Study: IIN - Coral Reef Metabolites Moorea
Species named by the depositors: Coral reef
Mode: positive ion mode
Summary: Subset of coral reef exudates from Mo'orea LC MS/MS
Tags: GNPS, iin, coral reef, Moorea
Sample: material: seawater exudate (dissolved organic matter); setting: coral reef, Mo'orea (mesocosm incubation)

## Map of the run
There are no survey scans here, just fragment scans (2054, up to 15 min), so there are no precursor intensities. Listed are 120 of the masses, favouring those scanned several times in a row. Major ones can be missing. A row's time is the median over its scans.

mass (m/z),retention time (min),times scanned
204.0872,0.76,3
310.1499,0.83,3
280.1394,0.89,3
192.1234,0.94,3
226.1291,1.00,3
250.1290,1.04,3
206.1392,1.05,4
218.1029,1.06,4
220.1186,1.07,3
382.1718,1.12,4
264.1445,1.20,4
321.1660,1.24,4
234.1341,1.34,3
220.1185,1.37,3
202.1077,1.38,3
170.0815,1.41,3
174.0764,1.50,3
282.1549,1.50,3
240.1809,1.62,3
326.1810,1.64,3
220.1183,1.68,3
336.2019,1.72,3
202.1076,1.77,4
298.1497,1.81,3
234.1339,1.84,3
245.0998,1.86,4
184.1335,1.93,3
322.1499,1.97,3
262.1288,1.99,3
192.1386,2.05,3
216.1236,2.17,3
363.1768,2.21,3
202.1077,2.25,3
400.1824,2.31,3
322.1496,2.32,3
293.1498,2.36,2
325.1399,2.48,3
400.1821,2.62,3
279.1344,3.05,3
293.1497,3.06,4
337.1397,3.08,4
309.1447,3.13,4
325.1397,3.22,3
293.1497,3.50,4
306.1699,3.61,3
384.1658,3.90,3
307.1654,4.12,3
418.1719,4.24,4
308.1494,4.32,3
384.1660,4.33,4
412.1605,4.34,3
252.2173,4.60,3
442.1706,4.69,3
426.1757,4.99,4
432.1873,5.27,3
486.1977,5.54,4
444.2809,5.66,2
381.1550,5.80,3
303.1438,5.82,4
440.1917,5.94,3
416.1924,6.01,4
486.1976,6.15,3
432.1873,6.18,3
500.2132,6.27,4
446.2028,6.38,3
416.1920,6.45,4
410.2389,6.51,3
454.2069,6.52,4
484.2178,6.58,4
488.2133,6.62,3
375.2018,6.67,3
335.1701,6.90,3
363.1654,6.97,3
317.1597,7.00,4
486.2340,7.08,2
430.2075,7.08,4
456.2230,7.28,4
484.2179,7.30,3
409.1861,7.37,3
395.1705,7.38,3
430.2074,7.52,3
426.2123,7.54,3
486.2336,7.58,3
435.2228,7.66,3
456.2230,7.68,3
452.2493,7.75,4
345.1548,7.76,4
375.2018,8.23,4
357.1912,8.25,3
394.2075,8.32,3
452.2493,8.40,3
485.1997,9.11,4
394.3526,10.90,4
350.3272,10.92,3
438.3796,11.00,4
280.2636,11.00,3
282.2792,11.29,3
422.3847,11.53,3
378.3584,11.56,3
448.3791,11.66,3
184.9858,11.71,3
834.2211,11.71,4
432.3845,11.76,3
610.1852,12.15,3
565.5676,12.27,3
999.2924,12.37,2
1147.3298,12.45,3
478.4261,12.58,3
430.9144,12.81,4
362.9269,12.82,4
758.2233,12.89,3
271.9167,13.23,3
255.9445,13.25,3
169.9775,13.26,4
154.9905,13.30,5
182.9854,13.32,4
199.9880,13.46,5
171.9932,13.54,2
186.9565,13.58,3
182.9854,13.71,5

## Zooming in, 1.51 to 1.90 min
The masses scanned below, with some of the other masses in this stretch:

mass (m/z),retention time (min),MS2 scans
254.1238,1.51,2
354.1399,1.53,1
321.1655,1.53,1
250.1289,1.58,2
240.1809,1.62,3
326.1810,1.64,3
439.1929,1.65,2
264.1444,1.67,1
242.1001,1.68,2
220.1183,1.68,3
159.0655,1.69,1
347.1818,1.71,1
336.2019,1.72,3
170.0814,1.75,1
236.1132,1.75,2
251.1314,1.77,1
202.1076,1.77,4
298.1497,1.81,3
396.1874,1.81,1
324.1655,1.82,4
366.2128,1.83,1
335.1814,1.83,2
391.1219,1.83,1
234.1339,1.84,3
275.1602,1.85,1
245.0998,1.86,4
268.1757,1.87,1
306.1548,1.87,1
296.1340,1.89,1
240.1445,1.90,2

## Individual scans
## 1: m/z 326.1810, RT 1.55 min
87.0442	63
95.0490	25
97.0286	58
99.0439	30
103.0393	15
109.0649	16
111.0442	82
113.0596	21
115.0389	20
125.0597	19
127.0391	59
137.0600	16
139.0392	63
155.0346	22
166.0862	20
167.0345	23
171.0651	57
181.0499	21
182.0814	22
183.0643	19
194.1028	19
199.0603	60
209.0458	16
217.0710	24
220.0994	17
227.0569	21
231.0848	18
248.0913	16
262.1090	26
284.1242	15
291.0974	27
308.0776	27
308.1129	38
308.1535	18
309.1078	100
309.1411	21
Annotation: Small ions: 125.0597 C7H9O2+, 115.0389 C5H7O3+, 113.0596 C6H9O2+, 111.0442 C6H7O2+, 109.0649 C7H9O+, 103.0393 C4H7O3+, 99.0439 C5H7O2+, 97.0286 C5H5O2+, 95.0490 C6H7O+, 87.0442 C4H7O2+. No confident formula. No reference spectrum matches.

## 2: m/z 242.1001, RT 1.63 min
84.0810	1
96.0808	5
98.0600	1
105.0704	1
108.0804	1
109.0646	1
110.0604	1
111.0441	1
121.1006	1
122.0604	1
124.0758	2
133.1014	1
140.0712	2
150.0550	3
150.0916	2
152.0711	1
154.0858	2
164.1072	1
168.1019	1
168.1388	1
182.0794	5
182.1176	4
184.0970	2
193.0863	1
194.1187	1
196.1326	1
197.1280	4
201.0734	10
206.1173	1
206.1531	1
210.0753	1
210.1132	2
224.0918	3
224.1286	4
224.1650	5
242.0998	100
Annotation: Tentative composition C9H17NNaO5+.
Annotated peaks:
- m/z 242.0998 precursor
- m/z 201.0734 C7H14NaO5+
- m/z 184.0970 C9H14NO3+
- m/z 182.0794 C7H13NNaO3+
- m/z 168.1019 C9H14NO2+
- m/z 154.0858 C8H12NO2+
- m/z 152.0711 C8H10NO2+
- m/z 150.0916 C9H12NO+
- m/z 150.0550 C8H8NO2+
- m/z 140.0712 C7H10NO2+
- m/z 124.0758 C7H10NO+
- m/z 122.0604 C7H8NO+
- m/z 121.1006 C9H13+
- m/z 111.0441 C6H7O2+
- m/z 110.0604 C6H8NO+
- m/z 109.0646 C7H9O+
- m/z 108.0804 C7H10N+
- m/z 105.0704 C8H9+
- m/z 98.0600 C5H8NO+
- m/z 96.0808 C6H10N+
- m/z 84.0810 C5H10N+

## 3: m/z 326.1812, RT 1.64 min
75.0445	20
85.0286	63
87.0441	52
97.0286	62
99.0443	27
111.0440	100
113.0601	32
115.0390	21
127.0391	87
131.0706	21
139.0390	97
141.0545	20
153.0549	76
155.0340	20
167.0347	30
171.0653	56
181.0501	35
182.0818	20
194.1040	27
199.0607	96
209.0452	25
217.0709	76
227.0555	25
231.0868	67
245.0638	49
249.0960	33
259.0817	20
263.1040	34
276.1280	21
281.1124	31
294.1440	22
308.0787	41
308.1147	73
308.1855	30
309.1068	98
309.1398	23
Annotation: Tentative composition C13H28NO8+. This spectrum alone may not be enough to confirm it.

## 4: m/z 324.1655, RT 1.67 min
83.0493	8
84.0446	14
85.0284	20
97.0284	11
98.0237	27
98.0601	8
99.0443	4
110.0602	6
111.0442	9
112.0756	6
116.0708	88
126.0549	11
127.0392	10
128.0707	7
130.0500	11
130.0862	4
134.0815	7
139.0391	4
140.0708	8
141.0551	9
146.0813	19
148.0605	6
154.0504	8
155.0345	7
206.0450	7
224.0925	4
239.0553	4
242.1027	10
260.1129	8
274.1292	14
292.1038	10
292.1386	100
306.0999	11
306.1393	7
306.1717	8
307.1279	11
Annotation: Precursor loses CH4O to 292.1386. Candidate ion formulas, none certain: C13H26NO8+ 0.79. If C13H26NO8+: fragments: 292.1386 C12H22NO7+, 274.1292 C12H20NO6+, 260.1129 C11H18NO6+, 242.1027 C11H16NO5+, 224.0925 C11H14NO4+, 155.0345 C7H7O4+, 154.0504 C7H8NO3+, 141.0551 C7H9O3+, 139.0391 C7H7O3+, 127.0392 C6H7O3+, 111.0442 C6H7O2+, 99.0443 C5H7O2+, 97.0284 C5H5O2+, 85.0284 C4H5O2+, 83.0493 C5H7O+. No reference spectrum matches.

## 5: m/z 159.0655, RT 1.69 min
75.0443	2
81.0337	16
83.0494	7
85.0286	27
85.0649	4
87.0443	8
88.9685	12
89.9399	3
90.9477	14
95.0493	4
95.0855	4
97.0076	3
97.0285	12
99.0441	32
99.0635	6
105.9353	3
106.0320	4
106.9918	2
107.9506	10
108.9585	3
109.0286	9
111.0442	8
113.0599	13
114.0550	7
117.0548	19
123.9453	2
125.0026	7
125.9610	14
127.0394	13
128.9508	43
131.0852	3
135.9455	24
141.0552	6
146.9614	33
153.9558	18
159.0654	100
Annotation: Composition C7H11O4+; not identified further. Possibly formed in the source.

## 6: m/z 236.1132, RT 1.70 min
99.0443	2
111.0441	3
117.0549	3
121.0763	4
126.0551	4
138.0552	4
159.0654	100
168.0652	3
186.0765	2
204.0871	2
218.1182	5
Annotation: [M+NH4]+ of C9H14O6, probably triacetin, CC(=O)OCC(COC(C)=O)OC(C)=O.
Annotated peaks:
- m/z 159.0654 C7H11O4+
Possible structures for C9H14O6 [M+NH4]+ (probability):
- triacetin, CC(=O)OCC(COC(C)=O)OC(C)=O 0.79
- 1,1-diacetyloxypropan-2-yl acetate, CC(=O)OC(C)C(OC(C)=O)OC(C)=O 0.04
- something else 0.17

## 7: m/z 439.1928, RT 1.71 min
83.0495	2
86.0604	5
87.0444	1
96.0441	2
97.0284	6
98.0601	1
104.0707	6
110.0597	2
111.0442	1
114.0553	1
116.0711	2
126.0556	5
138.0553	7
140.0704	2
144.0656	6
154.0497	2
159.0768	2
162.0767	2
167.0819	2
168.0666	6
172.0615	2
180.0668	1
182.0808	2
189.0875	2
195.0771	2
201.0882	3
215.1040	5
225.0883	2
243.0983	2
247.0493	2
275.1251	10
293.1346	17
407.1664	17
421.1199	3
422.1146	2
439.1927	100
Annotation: Tentative composition C17H31N2O11+.
Annotated peaks:
- m/z 439.1927 precursor
- m/z 407.1664 C16H27N2O10+
- m/z 293.1346 C11H21N2O7+
- m/z 275.1251 C11H19N2O6+
- m/z 243.0983 C10H15N2O5+
- m/z 195.0771 C9H11N2O3+
- m/z 189.0875 C7H13N2O4+
- m/z 182.0808 C9H12NO3+
- m/z 172.0615 C7H10NO4+
- m/z 168.0666 C8H10NO3+
- m/z 167.0819 C8H11N2O2+
- m/z 162.0767 C6H12NO4+
- m/z 159.0768 C6H11N2O3+
- m/z 154.0497 C7H8NO3+
- m/z 144.0656 C6H10NO3+
- m/z 140.0704 C7H10NO2+
- m/z 138.0553 C7H8NO2+
- m/z 126.0556 C6H8NO2+
- m/z 116.0711 C5H10NO2+
- m/z 114.0553 C5H8NO2+
- m/z 111.0442 C6H7O2+
- m/z 110.0597 C6H8NO+
- m/z 104.0707 C4H10NO2+
- m/z 98.0601 C5H8NO+
- m/z 97.0284 C5H5O2+
- m/z 96.0441 C5H6NO+
- m/z 87.0444 C4H7O2+
- m/z 86.0604 C4H8NO+
- m/z 83.0495 C5H7O+

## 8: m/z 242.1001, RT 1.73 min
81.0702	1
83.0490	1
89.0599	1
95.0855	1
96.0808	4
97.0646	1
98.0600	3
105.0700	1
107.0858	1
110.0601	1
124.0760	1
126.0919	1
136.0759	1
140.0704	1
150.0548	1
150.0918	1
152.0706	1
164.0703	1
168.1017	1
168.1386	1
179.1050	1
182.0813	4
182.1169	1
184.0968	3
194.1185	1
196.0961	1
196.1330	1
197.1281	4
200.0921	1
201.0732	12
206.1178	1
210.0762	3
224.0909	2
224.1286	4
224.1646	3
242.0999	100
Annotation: Tentative composition C9H17NNaO5+.
Annotated peaks:
- m/z 242.0999 precursor
- m/z 201.0732 C7H14NaO5+
- m/z 200.0921 C9H14NO4+
- m/z 184.0968 C9H14NO3+
- m/z 182.0813 C9H12NO3+
- m/z 168.1017 C9H14NO2+
- m/z 164.0703 C9H10NO2+
- m/z 152.0706 C8H10NO2+
- m/z 150.0918 C9H12NO+
- m/z 150.0548 C8H8NO2+
- m/z 140.0704 C7H10NO2+
- m/z 136.0759 C8H10NO+
- m/z 126.0919 C7H12NO+
- m/z 124.0760 C7H10NO+
- m/z 110.0601 C6H8NO+
- m/z 107.0858 C8H11+
- m/z 105.0700 C8H9+
- m/z 98.0600 C5H8NO+
- m/z 97.0646 C6H9O+
- m/z 96.0808 C6H10N+
- m/z 95.0855 C7H11+
- m/z 89.0599 C4H9O2+
- m/z 83.0490 C5H7O+
- m/z 81.0702 C6H9+

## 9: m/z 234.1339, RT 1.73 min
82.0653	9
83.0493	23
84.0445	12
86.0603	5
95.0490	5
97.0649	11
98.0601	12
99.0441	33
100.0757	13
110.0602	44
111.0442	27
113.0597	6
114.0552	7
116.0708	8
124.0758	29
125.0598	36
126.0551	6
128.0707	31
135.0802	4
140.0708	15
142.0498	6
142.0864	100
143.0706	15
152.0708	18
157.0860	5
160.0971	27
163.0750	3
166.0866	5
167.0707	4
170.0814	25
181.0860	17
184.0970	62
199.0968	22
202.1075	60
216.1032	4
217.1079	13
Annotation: Tentatively N-(4-hydroxy-2,5-dimethoxy-6-methyloxan-3-yl)acetamide, COC1OC(C)C(OC)C(O)C1NC(C)=O or a related isomer (C10H19NO5, [M+H]+). Likely class: Organooxygen compounds.
Annotated peaks:
- m/z 217.1079 C10H17O5+
- m/z 202.1075 C9H16NO4+
- m/z 199.0968 C10H15O4+
- m/z 184.0970 C9H14NO3+
- m/z 181.0860 C10H13O3+
- m/z 170.0814 C8H12NO3+
- m/z 167.0707 C9H11O3+
- m/z 166.0866 C9H12NO2+
- m/z 160.0971 C7H14NO3+
- m/z 157.0860 C8H13O3+
- m/z 152.0708 C8H10NO2+
- m/z 143.0706 C7H11O3+
- m/z 142.0864 C7H12NO2+
- m/z 140.0708 C7H10NO2+
- m/z 128.0707 C6H10NO2+
- m/z 126.0551 C6H8NO2+
- m/z 125.0598 C7H9O2+
- m/z 124.0758 C7H10NO+
- m/z 116.0708 C5H10NO2+
- m/z 114.0552 C5H8NO2+
- m/z 113.0597 C6H9O2+
- m/z 111.0442 C6H7O2+
- m/z 110.0602 C6H8NO+
- m/z 100.0757 C5H10NO+
- m/z 99.0441 C5H7O2+
- m/z 98.0601 C5H8NO+
- m/z 97.0649 C6H9O+
- m/z 95.0490 C6H7O+
- m/z 86.0603 C4H8NO+
- m/z 84.0445 C4H6NO+
- m/z 83.0493 C5H7O+
- m/z 82.0653 C5H8N+

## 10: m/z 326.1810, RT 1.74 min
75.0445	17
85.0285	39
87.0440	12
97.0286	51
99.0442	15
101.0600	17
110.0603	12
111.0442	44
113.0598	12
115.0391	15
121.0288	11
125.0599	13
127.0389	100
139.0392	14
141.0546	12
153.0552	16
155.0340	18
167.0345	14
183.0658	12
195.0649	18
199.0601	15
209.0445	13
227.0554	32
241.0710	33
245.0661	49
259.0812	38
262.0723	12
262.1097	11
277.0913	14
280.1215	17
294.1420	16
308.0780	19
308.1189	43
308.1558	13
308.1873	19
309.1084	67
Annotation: Small ions: 125.0599 C7H9O2+, 115.0391 C5H7O3+, 113.0598 C6H9O2+, 111.0442 C6H7O2+, 110.0603 C6H8NO+, 101.0600 C5H9O2+, 99.0442 C5H7O2+, 97.0286 C5H5O2+, 87.0440 C4H7O2+, 85.0285 C4H5O2+, 75.0445 C3H7O2+. No confident formula. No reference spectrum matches.

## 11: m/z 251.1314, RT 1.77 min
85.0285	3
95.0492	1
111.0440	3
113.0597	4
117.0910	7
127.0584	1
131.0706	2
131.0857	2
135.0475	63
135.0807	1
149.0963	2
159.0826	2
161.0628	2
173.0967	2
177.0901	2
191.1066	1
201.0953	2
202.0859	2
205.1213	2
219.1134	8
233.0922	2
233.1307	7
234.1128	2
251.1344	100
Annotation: Small ions: 117.0910 C6H13O2+. Candidate ion formulas, none certain: C11H23O4S+ 0.31. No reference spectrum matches.

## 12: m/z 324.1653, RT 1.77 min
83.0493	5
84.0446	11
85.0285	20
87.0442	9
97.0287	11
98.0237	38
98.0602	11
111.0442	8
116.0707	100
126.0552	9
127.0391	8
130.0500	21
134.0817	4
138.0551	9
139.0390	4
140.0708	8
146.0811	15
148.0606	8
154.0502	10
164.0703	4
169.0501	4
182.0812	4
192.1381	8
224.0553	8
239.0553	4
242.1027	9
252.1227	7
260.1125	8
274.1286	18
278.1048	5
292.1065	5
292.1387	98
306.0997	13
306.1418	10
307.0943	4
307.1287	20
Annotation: Precursor loses CH4O to 292.1387. Candidate ion formulas, none certain: C13H26NO8+ 0.70. If C13H26NO8+: assigned product ions: 292.1387 C12H22NO7+, 274.1286 C12H20NO6+, 260.1125 C11H18NO6+, 252.1227 C13H18NO4+, 242.1027 C11H16NO5+, 192.1381 C12H18NO+, 164.0703 C9H10NO2+, 154.0502 C7H8NO3+, 127.0391 C6H7O3+, 111.0442 C6H7O2+, 97.0287 C5H5O2+, 87.0442 C4H7O2+, 85.0285 C4H5O2+, 83.0493 C5H7O+. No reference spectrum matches.

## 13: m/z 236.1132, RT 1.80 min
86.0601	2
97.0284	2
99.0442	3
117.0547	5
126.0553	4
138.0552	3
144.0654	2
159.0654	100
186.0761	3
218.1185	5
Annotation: [M+NH4]+ of C9H14O6, probably triacetin, CC(=O)OCC(COC(C)=O)OC(C)=O.
Annotated peaks:
- m/z 159.0654 C7H11O4+
- m/z 117.0547 C5H9O3+
Possible structures for C9H14O6 [M+NH4]+ (probability):
- triacetin, CC(=O)OCC(COC(C)=O)OC(C)=O 0.80
- 1,1-diacetyloxypropan-2-yl acetate, CC(=O)OC(C)C(OC(C)=O)OC(C)=O 0.04
- something else 0.16

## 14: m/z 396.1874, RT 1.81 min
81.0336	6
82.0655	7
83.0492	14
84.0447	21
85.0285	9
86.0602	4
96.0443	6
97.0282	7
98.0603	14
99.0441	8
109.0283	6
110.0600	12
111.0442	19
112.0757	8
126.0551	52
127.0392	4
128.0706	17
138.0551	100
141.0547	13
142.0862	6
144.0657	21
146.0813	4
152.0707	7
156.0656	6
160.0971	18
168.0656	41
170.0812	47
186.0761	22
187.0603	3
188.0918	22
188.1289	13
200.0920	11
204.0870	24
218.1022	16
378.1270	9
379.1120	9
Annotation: Tentatively COC1OC(C)C(OC2OC(CO)C(O)C(OC)C2NC(C)=O)C(O)C1O or a related isomer (C16H29NO10, [M+H]+).
Annotated peaks:
- m/z 218.1022 C9H16NO5+
- m/z 204.0870 C8H14NO5+
- m/z 200.0920 C9H14NO4+
- m/z 188.1289 C9H18NO3+
- m/z 188.0918 C8H14NO4+
- m/z 186.0761 C8H12NO4+
- m/z 170.0812 C8H12NO3+
- m/z 168.0656 C8H10NO3+
- m/z 160.0971 C7H14NO3+
- m/z 156.0656 C7H10NO3+
- m/z 152.0707 C8H10NO2+
- m/z 144.0657 C6H10NO3+
- m/z 142.0862 C7H12NO2+
- m/z 141.0547 C7H9O3+
- m/z 138.0551 C7H8NO2+
- m/z 128.0706 C6H10NO2+
- m/z 126.0551 C6H8NO2+
- m/z 112.0757 C6H10NO+
- m/z 111.0442 C6H7O2+
- m/z 110.0600 C6H8NO+
- m/z 109.0283 C6H5O2+
- m/z 99.0441 C5H7O2+
- m/z 98.0603 C5H8NO+
- m/z 97.0282 C5H5O2+
- m/z 96.0443 C5H6NO+
- m/z 85.0285 C4H5O2+
- m/z 84.0447 C4H6NO+
- m/z 83.0492 C5H7O+
- m/z 82.0655 C5H8N+
- m/z 81.0336 C5H5O+

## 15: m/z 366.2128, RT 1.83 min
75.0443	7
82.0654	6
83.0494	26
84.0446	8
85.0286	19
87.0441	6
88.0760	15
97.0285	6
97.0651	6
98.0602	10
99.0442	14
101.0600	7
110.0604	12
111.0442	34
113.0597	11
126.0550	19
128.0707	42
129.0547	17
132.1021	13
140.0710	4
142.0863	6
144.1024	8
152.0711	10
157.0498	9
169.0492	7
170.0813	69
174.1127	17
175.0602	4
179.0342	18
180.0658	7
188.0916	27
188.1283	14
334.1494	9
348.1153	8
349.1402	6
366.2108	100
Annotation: C16H32NO8+; most likely C16H31NO8 as [M+H]+. No structure assigned.
Annotated peaks:
- m/z 366.2108 precursor
- m/z 188.1283 C9H18NO3+
- m/z 188.0916 C8H14NO4+
- m/z 180.0658 C9H10NO3+
- m/z 179.0342 C9H7O4+
- m/z 175.0602 C7H11O5+
- m/z 174.1127 C8H16NO3+
- m/z 170.0813 C8H12NO3+
- m/z 169.0492 C8H9O4+
- m/z 157.0498 C7H9O4+
- m/z 152.0711 C8H10NO2+
- m/z 144.1024 C7H14NO2+
- m/z 142.0863 C7H12NO2+
- m/z 140.0710 C7H10NO2+
- m/z 132.1021 C6H14NO2+
- m/z 129.0547 C6H9O3+
- m/z 128.0707 C6H10NO2+
- m/z 126.0550 C6H8NO2+
- m/z 113.0597 C6H9O2+
- m/z 111.0442 C6H7O2+
- m/z 110.0604 C6H8NO+
- m/z 101.0600 C5H9O2+
- m/z 99.0442 C5H7O2+
- m/z 98.0602 C5H8NO+
- m/z 97.0651 C6H9O+
- m/z 97.0285 C5H5O2+
- m/z 88.0760 C4H10NO+
- m/z 87.0441 C4H7O2+
- m/z 85.0286 C4H5O2+
- m/z 84.0446 C4H6NO+
- m/z 83.0494 C5H7O+
- m/z 82.0654 C5H8N+
- m/z 75.0443 C3H7O2+

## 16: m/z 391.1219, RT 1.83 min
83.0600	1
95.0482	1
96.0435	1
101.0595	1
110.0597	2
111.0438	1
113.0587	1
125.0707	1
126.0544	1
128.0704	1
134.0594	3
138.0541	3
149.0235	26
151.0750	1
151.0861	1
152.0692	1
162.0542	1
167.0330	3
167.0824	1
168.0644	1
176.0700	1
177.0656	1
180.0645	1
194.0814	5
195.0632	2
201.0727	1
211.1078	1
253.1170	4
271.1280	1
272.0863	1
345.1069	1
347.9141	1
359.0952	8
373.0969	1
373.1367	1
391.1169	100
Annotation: Precursor loses CH4O to 359.0952. Small ions: 110.0597 C6H8NO+. No confident formula. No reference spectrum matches.

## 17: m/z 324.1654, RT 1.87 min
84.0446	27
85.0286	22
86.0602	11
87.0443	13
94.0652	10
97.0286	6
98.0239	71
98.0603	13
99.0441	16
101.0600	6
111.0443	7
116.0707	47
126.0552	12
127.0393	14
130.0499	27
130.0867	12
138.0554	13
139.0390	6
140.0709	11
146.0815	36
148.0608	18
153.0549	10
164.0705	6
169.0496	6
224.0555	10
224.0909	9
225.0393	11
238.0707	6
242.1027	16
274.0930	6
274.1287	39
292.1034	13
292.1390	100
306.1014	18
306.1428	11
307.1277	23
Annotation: Tentative composition C13H26NO8+. Another ion of the same compound would help confirm this.
Annotated peaks:
- m/z 292.1390 C12H22NO7+
- m/z 274.1287 C12H20NO6+
- m/z 242.1027 C11H16NO5+
- m/z 169.0496 C8H9O4+
- m/z 164.0705 C9H10NO2+
- m/z 153.0549 C8H9O3+
- m/z 148.0608 C5H10NO4+
- m/z 146.0815 C6H12NO3+
- m/z 140.0709 C7H10NO2+
- m/z 139.0390 C7H7O3+
- m/z 138.0554 C7H8NO2+
- m/z 130.0867 C6H12NO2+
- m/z 130.0499 C5H8NO3+
- m/z 127.0393 C6H7O3+
- m/z 126.0552 C6H8NO2+
- m/z 116.0707 C5H10NO2+
- m/z 111.0443 C6H7O2+
- m/z 101.0600 C5H9O2+
- m/z 99.0441 C5H7O2+
- m/z 98.0603 C5H8NO+
- m/z 98.0239 C4H4NO2+
- m/z 97.0286 C5H5O2+
- m/z 94.0652 C6H8N+
- m/z 87.0443 C4H7O2+
- m/z 86.0602 C4H8NO+
- m/z 85.0286 C4H5O2+
- m/z 84.0446 C4H6NO+

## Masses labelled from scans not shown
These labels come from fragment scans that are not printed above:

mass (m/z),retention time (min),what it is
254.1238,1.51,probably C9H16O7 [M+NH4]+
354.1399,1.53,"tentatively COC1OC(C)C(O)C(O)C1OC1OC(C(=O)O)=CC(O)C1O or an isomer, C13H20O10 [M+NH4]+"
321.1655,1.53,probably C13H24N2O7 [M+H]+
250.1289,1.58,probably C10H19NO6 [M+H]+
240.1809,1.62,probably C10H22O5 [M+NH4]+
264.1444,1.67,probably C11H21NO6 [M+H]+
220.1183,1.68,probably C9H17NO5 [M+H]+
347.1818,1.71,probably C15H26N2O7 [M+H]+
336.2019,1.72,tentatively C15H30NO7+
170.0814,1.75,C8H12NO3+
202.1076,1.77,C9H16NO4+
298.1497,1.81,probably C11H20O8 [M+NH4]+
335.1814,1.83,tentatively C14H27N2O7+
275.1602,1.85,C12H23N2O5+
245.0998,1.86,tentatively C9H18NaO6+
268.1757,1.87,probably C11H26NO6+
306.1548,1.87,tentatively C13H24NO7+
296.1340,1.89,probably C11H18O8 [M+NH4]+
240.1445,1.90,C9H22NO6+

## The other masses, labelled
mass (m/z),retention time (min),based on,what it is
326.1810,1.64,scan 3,tentatively C13H28NO8+
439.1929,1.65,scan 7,tentatively C17H31N2O11+
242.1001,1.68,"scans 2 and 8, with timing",probably [M+Na]+ of the molecule that gives 220.1183 (C9H17NO5)
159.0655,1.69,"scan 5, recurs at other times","probably C7H11O4+ (perhaps background, or a peak's tail)"
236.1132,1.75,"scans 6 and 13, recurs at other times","likely triacetin, C9H14O6 [M+NH4]+ (perhaps background, or a peak's tail)"
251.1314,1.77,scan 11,unlabelled
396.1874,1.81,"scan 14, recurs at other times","tentatively COC1OC(C)C(OC2OC(CO)C(O)C(OC)C2NC(C)=O)C(O)C1O or an isomer, C16H29NO10 [M+H]+ (perhaps background, or a peak's tail)"
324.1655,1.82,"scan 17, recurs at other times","tentatively C13H26NO8+ (perhaps background, or a peak's tail)"
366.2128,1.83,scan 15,probably C16H31NO8 [M+H]+
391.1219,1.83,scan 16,unlabelled
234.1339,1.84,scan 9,"tentatively N-(4-hydroxy-2,5-dimethoxy-6-methyloxan-3-yl)acetamide or an isomer, C10H19NO5 [M+H]+"

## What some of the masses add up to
- At 1.68 min, 2 masses probably come from one molecule, C9H17NO5: 220.1183 [M+H]+ and 242.1001 [M+Na]+.